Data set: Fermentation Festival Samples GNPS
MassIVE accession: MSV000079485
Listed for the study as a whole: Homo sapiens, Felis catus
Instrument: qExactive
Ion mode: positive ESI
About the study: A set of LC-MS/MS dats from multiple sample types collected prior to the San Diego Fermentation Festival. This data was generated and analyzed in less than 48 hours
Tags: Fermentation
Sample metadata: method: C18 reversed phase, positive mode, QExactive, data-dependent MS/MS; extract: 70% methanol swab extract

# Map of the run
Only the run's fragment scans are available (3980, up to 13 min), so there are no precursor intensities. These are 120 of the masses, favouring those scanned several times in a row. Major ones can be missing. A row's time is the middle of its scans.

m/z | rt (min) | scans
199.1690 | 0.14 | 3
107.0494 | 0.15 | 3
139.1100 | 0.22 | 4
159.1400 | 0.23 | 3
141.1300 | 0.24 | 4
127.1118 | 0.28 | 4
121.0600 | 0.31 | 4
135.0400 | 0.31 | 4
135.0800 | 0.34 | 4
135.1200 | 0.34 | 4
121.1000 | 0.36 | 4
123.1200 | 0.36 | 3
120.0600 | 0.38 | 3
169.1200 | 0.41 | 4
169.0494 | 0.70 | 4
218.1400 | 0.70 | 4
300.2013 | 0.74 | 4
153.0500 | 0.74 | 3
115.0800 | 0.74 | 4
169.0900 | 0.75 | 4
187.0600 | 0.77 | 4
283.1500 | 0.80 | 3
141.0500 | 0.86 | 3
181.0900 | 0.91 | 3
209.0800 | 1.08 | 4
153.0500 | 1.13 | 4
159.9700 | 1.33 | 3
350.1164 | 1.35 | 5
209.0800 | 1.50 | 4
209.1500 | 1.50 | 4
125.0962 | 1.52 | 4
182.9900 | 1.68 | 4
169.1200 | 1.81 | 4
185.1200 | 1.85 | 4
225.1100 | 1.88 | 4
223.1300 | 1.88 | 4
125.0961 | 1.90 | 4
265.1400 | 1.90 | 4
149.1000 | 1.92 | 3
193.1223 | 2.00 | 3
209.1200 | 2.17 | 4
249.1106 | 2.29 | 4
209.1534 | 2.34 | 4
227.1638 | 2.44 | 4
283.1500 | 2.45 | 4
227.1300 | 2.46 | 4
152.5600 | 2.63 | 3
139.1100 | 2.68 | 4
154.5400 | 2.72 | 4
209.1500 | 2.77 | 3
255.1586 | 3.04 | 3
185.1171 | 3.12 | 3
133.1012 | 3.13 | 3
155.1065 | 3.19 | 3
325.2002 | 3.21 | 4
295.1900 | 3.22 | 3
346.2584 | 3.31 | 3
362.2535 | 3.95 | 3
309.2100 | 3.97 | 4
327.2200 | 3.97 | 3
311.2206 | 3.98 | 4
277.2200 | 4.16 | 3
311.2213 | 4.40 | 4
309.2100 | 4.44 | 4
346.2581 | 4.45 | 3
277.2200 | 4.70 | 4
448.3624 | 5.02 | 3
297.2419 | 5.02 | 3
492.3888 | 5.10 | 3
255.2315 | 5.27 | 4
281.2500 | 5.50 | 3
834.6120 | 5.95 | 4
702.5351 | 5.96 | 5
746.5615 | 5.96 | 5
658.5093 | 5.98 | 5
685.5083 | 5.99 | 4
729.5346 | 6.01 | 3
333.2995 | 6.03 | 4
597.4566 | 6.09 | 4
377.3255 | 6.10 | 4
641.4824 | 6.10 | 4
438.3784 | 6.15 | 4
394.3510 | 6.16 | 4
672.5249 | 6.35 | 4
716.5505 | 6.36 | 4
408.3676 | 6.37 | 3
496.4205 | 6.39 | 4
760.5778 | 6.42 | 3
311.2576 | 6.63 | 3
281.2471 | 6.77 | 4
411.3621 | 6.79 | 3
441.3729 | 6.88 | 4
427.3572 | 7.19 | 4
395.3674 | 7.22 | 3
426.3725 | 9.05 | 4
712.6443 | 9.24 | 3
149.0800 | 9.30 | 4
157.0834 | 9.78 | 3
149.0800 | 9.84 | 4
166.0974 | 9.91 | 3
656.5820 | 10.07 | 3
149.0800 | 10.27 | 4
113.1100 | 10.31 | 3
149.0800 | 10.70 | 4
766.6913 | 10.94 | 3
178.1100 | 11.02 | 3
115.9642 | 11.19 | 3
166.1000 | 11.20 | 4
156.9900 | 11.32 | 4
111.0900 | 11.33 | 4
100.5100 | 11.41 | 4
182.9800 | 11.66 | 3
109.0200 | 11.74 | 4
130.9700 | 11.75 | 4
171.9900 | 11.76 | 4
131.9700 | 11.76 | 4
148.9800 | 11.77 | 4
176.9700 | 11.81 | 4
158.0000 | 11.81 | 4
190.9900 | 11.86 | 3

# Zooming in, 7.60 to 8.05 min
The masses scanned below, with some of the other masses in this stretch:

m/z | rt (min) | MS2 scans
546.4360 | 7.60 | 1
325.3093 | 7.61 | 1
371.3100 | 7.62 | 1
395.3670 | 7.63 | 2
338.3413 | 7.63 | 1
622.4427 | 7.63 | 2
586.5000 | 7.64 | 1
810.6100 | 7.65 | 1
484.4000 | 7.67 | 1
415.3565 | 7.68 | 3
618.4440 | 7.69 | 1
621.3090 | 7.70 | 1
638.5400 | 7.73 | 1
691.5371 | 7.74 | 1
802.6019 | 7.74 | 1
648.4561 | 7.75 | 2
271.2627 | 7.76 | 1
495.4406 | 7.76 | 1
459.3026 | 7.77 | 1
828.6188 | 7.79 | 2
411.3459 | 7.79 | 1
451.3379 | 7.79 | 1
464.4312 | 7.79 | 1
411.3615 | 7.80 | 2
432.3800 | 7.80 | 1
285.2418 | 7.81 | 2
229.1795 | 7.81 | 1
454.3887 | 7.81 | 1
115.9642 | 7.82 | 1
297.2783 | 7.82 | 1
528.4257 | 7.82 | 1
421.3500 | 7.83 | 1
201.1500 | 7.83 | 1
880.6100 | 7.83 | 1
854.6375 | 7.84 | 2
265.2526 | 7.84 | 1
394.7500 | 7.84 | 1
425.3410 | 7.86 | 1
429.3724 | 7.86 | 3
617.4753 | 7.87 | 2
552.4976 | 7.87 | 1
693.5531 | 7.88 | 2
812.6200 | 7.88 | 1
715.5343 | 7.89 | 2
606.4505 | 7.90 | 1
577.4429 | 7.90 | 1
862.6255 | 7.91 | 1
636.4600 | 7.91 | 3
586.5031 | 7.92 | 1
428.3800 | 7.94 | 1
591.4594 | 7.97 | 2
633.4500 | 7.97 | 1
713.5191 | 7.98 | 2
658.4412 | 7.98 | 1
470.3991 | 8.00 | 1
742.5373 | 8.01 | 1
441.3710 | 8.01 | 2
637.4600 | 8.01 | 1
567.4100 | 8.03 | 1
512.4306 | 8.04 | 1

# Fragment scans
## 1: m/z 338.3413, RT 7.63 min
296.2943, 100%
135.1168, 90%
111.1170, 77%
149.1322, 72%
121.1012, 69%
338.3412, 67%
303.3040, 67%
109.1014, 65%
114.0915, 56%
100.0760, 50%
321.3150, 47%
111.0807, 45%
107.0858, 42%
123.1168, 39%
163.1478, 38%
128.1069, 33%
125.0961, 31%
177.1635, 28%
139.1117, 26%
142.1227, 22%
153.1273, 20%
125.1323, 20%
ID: Best formula C22H43NO as [M+H]+; not identified further.
Annotated peaks:
- 100.0760 C5H10NO+
- 107.0858 C8H11+
- 109.1014 C8H13+
- 111.0807 C7H11O+
- 111.1170 C8H15+
- 114.0915 C6H12NO+
- 123.1168 C9H15+
- 125.0961 C8H13O+
- 125.1323 C9H17+
- 128.1069 C7H14NO+
- 135.1168 C10H15+
- 139.1117 C9H15O+
- 142.1227 C8H16NO+
- 149.1322 C11H17+
- 153.1273 C10H17O+
- 163.1478 C12H19+
- 177.1635 C13H21+
- 296.2943 C19H38NO+ (loss of C3H6)
- 303.3040 C22H39+ (loss of H2O + NH3)
- 321.3150 C22H41O+ (loss of NH3)
- 338.3412 precursor

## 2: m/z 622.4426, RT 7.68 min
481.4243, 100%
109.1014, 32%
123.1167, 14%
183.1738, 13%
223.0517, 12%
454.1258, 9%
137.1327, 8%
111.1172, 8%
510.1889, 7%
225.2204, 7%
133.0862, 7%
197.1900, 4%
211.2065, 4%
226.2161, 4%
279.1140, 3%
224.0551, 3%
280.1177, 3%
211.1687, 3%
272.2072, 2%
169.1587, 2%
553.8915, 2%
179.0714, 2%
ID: Lipid: PE 27:0 (C32H64NO8P, [M+H]+).
Annotated peaks:
- 109.1014 C8H13+
- 111.1172 C8H15+
- 123.1167 C9H15+
- 137.1327 C10H17+
- 183.1738 C12H23O+
- 197.1900 C13H25O+
- 211.2065 C14H27O+
- 223.0517 C11H12O3P+
- 225.2204 C15H29O+
- 481.4243 C30H57O4+

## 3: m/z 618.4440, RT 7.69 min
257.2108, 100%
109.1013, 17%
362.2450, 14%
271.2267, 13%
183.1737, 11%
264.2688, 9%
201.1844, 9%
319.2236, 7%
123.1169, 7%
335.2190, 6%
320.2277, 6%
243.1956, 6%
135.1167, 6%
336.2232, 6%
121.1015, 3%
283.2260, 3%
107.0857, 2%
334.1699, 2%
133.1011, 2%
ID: Small ions: 135.1167 C10H15+, 123.1169 C9H15+, 109.1013 C8H13+.

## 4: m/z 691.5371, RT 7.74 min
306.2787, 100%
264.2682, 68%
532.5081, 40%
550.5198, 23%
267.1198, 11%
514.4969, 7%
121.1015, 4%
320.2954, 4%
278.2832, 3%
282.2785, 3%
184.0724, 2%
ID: No confident match or formula.

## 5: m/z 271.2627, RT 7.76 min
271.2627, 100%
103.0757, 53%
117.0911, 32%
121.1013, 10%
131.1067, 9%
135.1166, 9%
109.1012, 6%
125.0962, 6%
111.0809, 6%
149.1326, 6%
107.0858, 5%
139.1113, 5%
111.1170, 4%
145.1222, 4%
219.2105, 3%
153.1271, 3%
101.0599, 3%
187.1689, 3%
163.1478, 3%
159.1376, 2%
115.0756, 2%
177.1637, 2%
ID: [M+H]+ of C17H34O2. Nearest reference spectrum Methyl hexadecanoate, C(CCCCCCCC)CCCCCCC(=O)OC; the fit is partial, so an isomer is as likely. The spectrum does not place double bonds or branches. Class: Lipids and lipid-like molecules / Fatty Acyls.
Annotated peaks:
- 101.0599 C5H9O2+
- 103.0757 C5H11O2+
- 107.0858 C8H11+
- 109.1012 C8H13+
- 111.0809 C7H11O+
- 111.1170 C8H15+
- 115.0756 C6H11O2+
- 117.0911 C6H13O2+
- 125.0962 C8H13O+
- 131.1067 C7H15O2+
- 135.1166 C10H15+
- 139.1113 C9H15O+
- 145.1222 C8H17O2+
- 149.1326 C11H17+
- 159.1376 C9H19O2+
- 187.1689 C11H23O2+ (loss of C6H12)
- 219.2105 C16H27+
- 271.2627 precursor

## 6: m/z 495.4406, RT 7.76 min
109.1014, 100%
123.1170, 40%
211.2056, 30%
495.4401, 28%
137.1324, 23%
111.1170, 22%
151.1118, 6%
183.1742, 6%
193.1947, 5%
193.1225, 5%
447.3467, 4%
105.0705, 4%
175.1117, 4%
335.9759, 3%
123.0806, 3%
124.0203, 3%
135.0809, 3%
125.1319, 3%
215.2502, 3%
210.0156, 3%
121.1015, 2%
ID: Small ions: 151.1118 C10H15O+, 137.1324 C10H17+, 123.1170 C9H15+, 111.1170 C8H15+, 109.1014 C8H13+.

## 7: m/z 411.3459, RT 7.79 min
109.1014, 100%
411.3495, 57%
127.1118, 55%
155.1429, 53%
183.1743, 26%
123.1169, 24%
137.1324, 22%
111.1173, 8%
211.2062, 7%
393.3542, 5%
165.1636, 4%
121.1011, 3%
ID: Small ions: 137.1324 C10H17+, 127.1118 C8H15O+, 123.1169 C9H15+, 111.1173 C8H15+, 109.1014 C8H13+.

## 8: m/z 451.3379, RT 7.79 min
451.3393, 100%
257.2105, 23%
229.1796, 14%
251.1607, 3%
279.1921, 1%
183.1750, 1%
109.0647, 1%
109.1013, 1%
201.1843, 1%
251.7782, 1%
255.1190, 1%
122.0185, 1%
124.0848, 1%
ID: Small ions: 109.1013 C8H13+, 109.0647 C7H9O+.

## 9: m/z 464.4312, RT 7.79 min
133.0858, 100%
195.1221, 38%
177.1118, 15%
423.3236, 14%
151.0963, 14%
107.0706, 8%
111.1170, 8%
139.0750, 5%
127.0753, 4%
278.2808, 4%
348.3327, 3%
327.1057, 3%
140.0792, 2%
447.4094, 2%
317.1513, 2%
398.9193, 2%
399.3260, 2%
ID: Small ions: 111.1170 C8H15+, 107.0706 C4H11O3+.

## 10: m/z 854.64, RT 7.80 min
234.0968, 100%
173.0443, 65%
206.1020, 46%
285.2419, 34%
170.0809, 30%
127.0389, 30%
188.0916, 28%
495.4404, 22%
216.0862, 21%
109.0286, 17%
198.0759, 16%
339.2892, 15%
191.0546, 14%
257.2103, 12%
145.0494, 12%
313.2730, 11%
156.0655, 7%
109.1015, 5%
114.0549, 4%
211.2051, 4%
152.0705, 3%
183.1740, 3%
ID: Small ions: 156.0655 C7H10NO3+, 127.0389 C6H7O3+, 109.1015 C8H13+, 109.0286 C6H5O2+.

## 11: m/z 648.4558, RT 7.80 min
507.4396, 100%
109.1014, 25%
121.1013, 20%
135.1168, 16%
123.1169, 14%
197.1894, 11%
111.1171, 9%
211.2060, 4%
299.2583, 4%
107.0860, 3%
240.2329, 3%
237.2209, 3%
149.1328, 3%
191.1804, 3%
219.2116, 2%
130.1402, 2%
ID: Fragments are those of a phosphatidylethanolamine. Mass fits PE 29:1, C34H66NO8P, as [M+H]+.
Annotated peaks:
- 109.1014 C8H13+
- 111.1171 C8H15+
- 123.1169 C9H15+
- 135.1168 C10H15+
- 197.1894 C13H25O+
- 507.4396 C32H59O4+

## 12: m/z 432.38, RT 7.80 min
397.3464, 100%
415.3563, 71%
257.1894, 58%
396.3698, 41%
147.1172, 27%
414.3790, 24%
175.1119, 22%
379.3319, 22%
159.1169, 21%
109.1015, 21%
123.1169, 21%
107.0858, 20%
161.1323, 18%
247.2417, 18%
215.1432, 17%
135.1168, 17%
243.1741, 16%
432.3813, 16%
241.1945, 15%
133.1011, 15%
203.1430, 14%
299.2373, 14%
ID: Small ions: 161.1323 C12H17+, 159.1169 C12H15+, 147.1172 C11H15+, 135.1168 C10H15+, 133.1011 C10H13+, 123.1169 C9H15+, 109.1015 C8H13+, 107.0858 C8H11+.

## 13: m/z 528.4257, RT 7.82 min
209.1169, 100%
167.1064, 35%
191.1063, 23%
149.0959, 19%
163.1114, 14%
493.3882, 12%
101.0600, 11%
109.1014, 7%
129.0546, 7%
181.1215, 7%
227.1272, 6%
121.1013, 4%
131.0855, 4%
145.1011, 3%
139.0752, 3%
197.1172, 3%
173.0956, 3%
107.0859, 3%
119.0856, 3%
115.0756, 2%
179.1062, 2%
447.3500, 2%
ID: Small ions: 129.0546 C6H9O3+, 109.1014 C8H13+, 101.0600 C5H9O2+.

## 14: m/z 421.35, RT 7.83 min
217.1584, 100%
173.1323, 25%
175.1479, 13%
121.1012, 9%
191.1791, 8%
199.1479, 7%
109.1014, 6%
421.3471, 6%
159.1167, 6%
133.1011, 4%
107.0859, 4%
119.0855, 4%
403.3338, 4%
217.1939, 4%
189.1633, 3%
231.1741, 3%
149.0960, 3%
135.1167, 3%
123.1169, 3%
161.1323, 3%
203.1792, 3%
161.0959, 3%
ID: Small ions: 173.1323 C13H17+, 159.1167 C12H15+, 109.1014 C8H13+.

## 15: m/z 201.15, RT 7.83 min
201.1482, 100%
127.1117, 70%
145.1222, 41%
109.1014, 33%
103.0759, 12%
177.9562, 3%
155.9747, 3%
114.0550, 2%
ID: Small ions: 127.1117 C8H15O+, 109.1014 C8H13+, 103.0759 C5H11O2+.

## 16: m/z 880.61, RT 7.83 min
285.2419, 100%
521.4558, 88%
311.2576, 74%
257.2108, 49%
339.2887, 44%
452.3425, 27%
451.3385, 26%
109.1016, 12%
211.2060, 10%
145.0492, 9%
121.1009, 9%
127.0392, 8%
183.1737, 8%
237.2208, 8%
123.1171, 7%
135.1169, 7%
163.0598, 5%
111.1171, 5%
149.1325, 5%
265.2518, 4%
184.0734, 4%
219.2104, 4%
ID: Small ions: 135.1169 C10H15+, 127.0392 C6H7O3+, 123.1171 C9H15+, 111.1171 C8H15+, 109.1016 C8H13+.

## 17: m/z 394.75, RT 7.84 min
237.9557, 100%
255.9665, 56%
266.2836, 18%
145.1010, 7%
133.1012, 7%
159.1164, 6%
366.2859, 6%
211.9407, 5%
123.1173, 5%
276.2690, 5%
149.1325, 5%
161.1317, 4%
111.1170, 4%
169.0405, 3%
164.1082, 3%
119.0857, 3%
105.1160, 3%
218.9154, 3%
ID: Small ions: 159.1164 C12H15+, 149.1325 C11H17+, 145.1010 C11H13+, 133.1012 C10H13+, 123.1173 C9H15+.

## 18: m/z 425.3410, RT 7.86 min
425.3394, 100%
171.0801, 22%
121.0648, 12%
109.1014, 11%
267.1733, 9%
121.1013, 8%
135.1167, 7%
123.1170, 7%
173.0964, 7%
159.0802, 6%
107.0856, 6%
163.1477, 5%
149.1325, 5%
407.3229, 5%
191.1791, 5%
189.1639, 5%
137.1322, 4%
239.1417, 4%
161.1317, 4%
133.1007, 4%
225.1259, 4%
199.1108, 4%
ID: Small ions: 163.1477 C12H19+, 161.1317 C12H17+, 149.1325 C11H17+, 137.1322 C10H17+, 135.1167 C10H15+, 133.1007 C10H13+, 123.1170 C9H15+, 121.0648 C8H9O+, 109.1014 C8H13+, 107.0856 C8H11+.

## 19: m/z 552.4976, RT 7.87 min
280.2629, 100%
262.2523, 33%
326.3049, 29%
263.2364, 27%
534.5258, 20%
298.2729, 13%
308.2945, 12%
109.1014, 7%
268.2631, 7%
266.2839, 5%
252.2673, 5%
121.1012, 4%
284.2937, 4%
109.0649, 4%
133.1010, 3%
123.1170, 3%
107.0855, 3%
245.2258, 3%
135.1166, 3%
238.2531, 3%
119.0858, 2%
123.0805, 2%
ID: Small ions: 109.1014 C8H13+.

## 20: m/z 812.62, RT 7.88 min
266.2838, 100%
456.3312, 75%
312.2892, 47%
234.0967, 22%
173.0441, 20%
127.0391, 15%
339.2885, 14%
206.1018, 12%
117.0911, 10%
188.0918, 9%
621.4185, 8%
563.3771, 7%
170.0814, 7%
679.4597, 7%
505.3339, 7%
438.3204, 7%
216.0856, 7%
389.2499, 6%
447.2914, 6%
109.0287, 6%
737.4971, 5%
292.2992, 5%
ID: Small ions: 170.0814 C8H12NO3+, 127.0391 C6H7O3+, 117.0911 C6H13O2+, 109.0287 C6H5O2+.

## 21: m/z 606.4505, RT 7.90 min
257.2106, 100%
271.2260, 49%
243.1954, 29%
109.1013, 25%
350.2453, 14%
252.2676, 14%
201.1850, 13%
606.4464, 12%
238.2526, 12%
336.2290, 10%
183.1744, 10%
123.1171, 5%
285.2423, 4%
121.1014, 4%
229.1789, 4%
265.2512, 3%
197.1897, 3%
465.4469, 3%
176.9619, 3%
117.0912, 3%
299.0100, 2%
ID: Small ions: 109.1013 C8H13+.

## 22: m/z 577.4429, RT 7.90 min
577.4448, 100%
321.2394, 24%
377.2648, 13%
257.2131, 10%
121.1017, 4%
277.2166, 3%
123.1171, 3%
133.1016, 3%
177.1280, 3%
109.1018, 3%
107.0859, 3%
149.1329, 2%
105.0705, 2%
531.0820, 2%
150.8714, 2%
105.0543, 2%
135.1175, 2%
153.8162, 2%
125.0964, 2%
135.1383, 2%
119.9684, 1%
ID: Small ions: 149.1329 C11H17+, 135.1175 C10H15+, 133.1016 C10H13+, 125.0964 C8H13O+, 123.1171 C9H15+, 109.1018 C8H13+, 107.0859 C8H11+, 105.0705 C8H9+, 105.0543 C4H9O3+.

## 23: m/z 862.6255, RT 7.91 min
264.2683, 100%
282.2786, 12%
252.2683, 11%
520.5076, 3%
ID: C46H87NO13, [M+H]+: Hex2Cer 18:1;O2/16:0 or an isomer (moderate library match). Belongs to dihexosylceramide.
Annotated peaks:
- 252.2683 C17H34N+
- 264.2683 C18H34N+
- 282.2786 C18H36NO+
- 520.5076 C34H66NO2+

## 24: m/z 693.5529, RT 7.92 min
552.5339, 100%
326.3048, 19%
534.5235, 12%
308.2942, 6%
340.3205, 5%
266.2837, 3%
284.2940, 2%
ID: Unassigned.

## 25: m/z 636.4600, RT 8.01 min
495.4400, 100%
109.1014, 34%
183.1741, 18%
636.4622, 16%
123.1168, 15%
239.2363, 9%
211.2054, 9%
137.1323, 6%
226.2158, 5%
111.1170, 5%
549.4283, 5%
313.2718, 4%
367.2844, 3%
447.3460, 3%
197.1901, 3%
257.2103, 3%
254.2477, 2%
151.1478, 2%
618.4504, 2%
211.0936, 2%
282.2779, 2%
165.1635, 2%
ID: Lipid: PE 28:0 (C33H66NO8P, [M+H]+).
Annotated peaks:
- 109.1014 C8H13+
- 111.1170 C8H15+
- 123.1168 C9H15+
- 137.1323 C10H17+
- 183.1741 C12H23O+
- 211.2054 C14H27O+
- 226.2158 C14H28NO+
- 239.2363 C16H31O+
- 495.4400 C31H59O4+
- 549.4283 C30H62O6P+ (loss of C3H5NO2)
- 636.4622 precursor

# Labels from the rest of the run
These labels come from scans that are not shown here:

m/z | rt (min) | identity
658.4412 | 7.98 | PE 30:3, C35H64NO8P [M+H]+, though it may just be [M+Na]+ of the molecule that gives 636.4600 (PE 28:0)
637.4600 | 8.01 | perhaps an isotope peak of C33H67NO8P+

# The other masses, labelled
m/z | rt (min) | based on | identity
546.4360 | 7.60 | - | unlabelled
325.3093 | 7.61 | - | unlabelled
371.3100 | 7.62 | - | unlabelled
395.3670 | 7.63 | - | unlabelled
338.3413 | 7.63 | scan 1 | probably C22H43NO [M+H]+
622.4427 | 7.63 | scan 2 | PE 27:0, C32H64NO8P [M+H]+
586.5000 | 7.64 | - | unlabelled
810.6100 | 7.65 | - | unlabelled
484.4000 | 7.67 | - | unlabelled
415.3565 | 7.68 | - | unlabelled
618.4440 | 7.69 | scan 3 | unlabelled
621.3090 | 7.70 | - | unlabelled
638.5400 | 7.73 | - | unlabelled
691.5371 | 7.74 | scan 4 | unlabelled
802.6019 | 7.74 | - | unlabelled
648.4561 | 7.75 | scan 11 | PE 29:1, C34H66NO8P [M+H]+
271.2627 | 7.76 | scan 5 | tentatively Methyl hexadecanoate or an isomer, C17H34O2 [M+H]+
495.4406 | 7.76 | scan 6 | unlabelled
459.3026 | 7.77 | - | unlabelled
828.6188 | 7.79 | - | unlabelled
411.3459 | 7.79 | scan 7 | unlabelled
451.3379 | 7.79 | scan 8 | unlabelled
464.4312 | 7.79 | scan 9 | unlabelled
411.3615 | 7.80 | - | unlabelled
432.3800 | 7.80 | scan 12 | unlabelled
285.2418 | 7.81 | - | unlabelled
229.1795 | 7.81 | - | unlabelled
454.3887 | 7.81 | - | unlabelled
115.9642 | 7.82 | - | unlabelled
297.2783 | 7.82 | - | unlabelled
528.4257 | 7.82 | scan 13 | unlabelled
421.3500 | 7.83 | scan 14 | unlabelled
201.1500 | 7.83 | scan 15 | unlabelled
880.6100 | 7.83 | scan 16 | unlabelled
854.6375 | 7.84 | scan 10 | unlabelled
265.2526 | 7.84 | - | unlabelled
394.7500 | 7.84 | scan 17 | unlabelled
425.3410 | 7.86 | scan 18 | unlabelled
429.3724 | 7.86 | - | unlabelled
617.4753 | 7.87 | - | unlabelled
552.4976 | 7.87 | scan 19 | unlabelled
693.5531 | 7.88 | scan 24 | unlabelled
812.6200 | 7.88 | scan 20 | unlabelled
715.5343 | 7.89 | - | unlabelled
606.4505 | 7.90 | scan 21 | unlabelled
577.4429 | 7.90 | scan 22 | unlabelled
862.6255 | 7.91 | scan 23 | tentatively Hex2Cer 18:1;O2/16:0 or an isomer, C46H87NO13 [M+H]+
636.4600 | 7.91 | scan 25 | PE 28:0, C33H66NO8P [M+H]+
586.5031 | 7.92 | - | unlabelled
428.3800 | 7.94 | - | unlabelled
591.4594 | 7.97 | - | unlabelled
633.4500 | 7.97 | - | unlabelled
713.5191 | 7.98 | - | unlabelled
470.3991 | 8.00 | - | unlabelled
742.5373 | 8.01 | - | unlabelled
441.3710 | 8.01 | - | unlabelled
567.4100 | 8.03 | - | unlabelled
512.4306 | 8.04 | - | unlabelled